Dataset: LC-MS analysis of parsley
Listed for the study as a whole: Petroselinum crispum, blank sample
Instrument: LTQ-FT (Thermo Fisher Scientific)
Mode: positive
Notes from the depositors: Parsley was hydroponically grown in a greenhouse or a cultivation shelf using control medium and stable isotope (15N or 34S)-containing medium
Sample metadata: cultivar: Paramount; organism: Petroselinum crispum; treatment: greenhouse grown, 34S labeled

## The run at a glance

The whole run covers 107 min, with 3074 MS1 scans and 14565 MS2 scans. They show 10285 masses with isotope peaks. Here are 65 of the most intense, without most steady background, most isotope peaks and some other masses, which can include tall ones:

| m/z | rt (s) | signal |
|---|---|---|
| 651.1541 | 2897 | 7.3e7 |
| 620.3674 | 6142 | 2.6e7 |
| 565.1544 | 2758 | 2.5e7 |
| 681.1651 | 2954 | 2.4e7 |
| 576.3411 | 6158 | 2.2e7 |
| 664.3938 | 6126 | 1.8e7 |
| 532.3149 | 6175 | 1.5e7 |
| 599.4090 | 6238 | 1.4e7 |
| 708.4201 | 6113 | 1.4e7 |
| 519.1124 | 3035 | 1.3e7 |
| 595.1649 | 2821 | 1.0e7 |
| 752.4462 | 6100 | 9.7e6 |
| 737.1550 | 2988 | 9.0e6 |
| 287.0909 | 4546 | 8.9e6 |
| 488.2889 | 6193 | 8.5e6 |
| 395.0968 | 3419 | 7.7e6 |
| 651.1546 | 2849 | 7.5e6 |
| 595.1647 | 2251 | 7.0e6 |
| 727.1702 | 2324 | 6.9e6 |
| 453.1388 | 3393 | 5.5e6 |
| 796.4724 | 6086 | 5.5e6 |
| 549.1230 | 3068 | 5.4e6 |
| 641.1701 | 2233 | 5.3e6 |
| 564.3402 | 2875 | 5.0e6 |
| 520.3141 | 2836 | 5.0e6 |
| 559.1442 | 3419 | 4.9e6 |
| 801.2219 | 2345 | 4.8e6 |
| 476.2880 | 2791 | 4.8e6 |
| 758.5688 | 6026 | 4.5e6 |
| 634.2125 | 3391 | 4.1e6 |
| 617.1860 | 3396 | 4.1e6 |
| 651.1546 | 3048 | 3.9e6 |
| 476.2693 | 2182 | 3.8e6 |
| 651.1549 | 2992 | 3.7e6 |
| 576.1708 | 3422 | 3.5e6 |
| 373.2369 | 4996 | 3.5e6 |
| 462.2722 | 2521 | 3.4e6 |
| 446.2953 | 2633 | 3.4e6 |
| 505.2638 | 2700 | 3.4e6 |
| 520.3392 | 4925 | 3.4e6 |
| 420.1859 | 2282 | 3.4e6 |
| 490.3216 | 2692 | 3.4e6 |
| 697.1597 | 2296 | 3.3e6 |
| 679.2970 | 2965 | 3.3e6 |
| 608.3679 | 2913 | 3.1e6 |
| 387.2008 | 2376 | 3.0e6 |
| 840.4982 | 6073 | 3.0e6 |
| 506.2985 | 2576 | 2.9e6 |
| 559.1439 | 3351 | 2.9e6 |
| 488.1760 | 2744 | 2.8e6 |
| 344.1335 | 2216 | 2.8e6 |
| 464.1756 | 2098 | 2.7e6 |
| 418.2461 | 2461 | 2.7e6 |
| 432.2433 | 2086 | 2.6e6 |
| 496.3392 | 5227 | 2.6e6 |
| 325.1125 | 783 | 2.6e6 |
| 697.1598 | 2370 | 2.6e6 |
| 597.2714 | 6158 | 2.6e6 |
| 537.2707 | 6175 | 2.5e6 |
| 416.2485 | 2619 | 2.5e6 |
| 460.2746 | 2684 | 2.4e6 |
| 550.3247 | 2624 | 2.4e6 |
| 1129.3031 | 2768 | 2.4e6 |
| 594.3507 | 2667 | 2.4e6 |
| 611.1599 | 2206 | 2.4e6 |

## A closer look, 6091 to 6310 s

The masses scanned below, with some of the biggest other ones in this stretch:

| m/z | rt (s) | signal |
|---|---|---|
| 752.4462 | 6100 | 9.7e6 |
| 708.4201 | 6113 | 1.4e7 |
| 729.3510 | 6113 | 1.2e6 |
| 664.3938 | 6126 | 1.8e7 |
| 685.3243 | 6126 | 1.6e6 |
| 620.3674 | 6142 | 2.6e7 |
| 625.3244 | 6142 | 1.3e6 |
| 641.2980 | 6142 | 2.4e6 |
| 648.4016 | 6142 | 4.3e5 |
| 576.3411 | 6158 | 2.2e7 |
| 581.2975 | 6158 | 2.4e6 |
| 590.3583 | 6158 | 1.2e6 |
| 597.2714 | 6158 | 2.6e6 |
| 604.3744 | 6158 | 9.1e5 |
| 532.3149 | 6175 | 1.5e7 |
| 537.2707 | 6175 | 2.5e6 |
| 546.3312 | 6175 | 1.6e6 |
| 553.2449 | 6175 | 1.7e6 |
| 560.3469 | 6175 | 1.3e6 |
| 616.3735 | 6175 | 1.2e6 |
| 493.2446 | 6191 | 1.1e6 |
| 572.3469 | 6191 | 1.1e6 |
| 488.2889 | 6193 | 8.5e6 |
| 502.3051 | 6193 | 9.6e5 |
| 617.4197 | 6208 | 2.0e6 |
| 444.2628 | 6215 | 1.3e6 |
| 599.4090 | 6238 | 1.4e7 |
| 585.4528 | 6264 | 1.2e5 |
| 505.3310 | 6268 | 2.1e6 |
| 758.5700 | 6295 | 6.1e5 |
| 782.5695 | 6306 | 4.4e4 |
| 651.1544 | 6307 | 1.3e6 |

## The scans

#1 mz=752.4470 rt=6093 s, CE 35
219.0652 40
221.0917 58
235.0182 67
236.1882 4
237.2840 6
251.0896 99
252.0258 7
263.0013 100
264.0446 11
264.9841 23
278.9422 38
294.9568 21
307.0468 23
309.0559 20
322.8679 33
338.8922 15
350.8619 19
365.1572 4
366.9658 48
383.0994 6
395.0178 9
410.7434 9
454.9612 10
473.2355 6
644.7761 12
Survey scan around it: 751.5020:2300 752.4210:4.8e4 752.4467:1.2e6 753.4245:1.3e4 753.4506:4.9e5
Candidate ion formulas, none certain: C38H68NNaO10P+ 0.63. The first would be C38H68NO10P as [M+Na]+. Assuming C38H68NNaO10P+: peaks explained: 251.0896 C11H16NaO5+, 221.0917 C7H19NaO4P+, 219.0652 C12H11O4+.

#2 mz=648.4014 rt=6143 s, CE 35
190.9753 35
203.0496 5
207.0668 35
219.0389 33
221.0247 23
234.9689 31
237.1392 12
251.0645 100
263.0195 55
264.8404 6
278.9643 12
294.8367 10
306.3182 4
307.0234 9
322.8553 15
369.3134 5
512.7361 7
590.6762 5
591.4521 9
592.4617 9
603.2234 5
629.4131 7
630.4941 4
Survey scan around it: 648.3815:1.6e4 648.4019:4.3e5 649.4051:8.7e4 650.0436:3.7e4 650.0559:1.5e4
No confident match or formula.

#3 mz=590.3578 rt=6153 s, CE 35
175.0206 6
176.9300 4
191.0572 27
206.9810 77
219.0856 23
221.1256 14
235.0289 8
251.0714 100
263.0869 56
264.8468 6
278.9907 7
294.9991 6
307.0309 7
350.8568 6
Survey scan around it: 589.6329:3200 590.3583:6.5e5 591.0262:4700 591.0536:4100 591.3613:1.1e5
Candidate ion formulas, none certain: C31H54NNaO6P+ 0.23.

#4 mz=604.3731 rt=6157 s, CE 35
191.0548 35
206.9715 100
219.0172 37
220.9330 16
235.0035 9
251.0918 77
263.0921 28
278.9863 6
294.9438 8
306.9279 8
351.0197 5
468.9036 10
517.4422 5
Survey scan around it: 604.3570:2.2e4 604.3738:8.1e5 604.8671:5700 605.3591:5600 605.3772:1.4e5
Candidate ion formulas, none certain: C27H60NO9P2+ 0.27.

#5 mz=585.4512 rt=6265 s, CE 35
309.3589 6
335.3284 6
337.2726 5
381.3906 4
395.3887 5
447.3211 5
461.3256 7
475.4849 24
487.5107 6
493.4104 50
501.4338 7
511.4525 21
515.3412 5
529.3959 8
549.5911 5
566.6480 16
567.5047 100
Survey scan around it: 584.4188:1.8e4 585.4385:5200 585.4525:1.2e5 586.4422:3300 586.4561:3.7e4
Ion formula probably C37H61O5+. Much of the strong signal is not assigned to this ion.

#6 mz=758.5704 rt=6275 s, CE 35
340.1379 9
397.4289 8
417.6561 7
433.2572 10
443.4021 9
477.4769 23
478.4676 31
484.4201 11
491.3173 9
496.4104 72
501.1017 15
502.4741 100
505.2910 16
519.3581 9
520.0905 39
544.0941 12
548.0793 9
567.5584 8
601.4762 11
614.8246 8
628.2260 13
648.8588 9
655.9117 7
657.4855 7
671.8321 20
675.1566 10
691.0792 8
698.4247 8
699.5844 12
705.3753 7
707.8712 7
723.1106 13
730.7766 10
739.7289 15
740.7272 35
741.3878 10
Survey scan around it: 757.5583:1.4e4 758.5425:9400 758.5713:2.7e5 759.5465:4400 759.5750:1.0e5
Ion formula probably C42H81NO8P+.

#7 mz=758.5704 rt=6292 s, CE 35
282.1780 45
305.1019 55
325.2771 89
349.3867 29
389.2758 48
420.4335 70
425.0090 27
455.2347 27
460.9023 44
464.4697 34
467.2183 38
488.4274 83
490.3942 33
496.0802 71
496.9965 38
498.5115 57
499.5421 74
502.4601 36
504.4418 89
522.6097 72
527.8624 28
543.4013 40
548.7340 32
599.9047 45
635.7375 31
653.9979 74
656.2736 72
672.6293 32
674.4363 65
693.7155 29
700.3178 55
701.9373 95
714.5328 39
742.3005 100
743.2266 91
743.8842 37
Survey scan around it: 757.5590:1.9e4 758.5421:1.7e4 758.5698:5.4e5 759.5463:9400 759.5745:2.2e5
Ion formula probably C42H81NO8P+. Much of the strong signal is not assigned to this ion.

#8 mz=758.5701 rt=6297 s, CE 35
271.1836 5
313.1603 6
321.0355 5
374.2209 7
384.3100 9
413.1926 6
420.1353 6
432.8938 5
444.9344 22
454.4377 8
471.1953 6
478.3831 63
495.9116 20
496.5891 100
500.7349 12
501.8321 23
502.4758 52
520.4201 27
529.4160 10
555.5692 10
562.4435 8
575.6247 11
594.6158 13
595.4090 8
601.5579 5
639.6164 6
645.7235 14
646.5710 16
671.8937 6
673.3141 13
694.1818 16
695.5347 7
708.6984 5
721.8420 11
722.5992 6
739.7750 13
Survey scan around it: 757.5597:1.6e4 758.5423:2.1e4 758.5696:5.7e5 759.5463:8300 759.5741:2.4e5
Ion formula probably C42H81NO8P+.

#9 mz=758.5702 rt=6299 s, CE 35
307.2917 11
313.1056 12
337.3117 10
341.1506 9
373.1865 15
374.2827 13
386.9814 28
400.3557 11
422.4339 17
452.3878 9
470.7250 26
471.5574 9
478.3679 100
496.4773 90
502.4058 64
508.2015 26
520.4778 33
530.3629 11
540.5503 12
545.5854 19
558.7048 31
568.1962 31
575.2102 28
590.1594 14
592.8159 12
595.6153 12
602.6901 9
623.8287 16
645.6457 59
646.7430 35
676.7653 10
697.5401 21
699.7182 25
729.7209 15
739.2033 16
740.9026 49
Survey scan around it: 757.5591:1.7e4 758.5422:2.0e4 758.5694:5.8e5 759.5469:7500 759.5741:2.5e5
Ion formula probably C42H81NO8P+.

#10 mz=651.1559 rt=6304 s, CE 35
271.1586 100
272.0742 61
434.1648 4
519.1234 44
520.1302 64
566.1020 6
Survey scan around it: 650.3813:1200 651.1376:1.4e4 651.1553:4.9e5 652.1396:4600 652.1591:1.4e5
Candidate ion formulas, none certain: C37H26F3N2O4S+ 0.27.

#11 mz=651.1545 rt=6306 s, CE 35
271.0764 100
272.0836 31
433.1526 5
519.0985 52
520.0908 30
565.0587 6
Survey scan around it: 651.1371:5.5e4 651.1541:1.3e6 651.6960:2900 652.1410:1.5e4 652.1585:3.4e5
Candidate ion formulas, none certain: C23H32N4O16P+ 0.12.

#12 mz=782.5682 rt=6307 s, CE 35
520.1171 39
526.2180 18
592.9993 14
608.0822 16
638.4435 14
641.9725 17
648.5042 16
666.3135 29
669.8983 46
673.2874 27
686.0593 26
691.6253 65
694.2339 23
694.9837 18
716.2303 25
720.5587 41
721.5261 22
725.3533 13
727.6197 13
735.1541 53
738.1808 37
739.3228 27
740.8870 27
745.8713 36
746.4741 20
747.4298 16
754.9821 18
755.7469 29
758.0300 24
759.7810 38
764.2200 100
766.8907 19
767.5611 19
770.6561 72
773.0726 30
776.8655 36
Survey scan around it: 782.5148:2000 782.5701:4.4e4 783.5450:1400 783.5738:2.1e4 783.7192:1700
Ion formula probably C44H81NO8P+. Much of the strong signal is not assigned to this ion.

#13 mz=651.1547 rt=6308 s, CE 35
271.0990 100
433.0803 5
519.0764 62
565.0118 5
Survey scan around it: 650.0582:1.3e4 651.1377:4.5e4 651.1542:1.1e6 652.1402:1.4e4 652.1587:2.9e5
Candidate ion formulas, none certain: C23H32N4O16P+ 0.20.

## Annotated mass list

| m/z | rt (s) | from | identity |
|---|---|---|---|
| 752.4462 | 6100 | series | probably an ethoxylated polymer, one of a series 44.026 Da apart in neutral mass |
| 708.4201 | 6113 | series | probably an ethoxylated polymer, one of a series 44.026 Da apart in neutral mass |
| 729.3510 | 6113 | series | probably an ethoxylated polymer, one of a series 44.026 Da apart in neutral mass |
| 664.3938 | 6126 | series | probably an ethoxylated polymer, one of a series 44.026 Da apart in neutral mass |
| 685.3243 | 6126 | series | probably an ethoxylated polymer, one of a series 44.026 Da apart in neutral mass |
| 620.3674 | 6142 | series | probably an ethoxylated polymer, one of a series 44.026 Da apart in neutral mass |
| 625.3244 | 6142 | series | probably an ethoxylated polymer, one of a series 44.026 Da apart in neutral mass |
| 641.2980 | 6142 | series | probably an ethoxylated polymer, one of a series 44.026 Da apart in neutral mass |
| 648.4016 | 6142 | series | probably an ethoxylated polymer, one of a series 44.026 Da apart in neutral mass |
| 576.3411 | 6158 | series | probably an ethoxylated polymer, one of a series 44.026 Da apart in neutral mass |
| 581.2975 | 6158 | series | probably an ethoxylated polymer, one of a series 44.026 Da apart in neutral mass |
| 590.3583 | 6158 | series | probably an ethoxylated polymer, one of a series 44.026 Da apart in neutral mass |
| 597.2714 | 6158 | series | probably an ethoxylated polymer, one of a series 44.026 Da apart in neutral mass |
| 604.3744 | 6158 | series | probably an ethoxylated polymer, one of a series 44.026 Da apart in neutral mass |
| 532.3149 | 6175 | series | probably an ethoxylated polymer, one of a series 44.026 Da apart in neutral mass |
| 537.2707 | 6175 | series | probably an ethoxylated polymer, one of a series 44.026 Da apart in neutral mass |
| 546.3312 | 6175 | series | probably an ethoxylated polymer, one of a series 44.026 Da apart in neutral mass |
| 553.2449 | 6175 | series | probably an ethoxylated polymer, one of a series 44.026 Da apart in neutral mass |
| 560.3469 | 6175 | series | probably an ethoxylated polymer, one of a series 44.026 Da apart in neutral mass |
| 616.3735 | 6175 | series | probably an ethoxylated polymer, one of a series 44.026 Da apart in neutral mass |
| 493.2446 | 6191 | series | probably an ethoxylated polymer, one of a series 44.026 Da apart in neutral mass |
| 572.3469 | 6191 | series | probably an ethoxylated polymer, one of a series 44.026 Da apart in neutral mass |
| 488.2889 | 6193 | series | probably an ethoxylated polymer, one of a series 44.026 Da apart in neutral mass |
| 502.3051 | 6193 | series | probably an ethoxylated polymer, one of a series 44.026 Da apart in neutral mass |
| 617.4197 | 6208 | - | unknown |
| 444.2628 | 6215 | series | probably an ethoxylated polymer, one of a series 44.026 Da apart in neutral mass |
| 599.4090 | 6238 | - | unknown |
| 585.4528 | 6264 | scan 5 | tentatively C37H61O5+ (the spectrum may be mixed) |
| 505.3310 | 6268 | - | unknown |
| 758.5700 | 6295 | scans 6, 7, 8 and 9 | tentatively C42H81NO8P+ |
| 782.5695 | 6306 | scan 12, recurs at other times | tentatively C44H81NO8P+ (the spectrum may be mixed) (perhaps background, or a peak's tail) |
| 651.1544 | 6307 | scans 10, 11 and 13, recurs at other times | unknown (perhaps background, or a peak's tail) |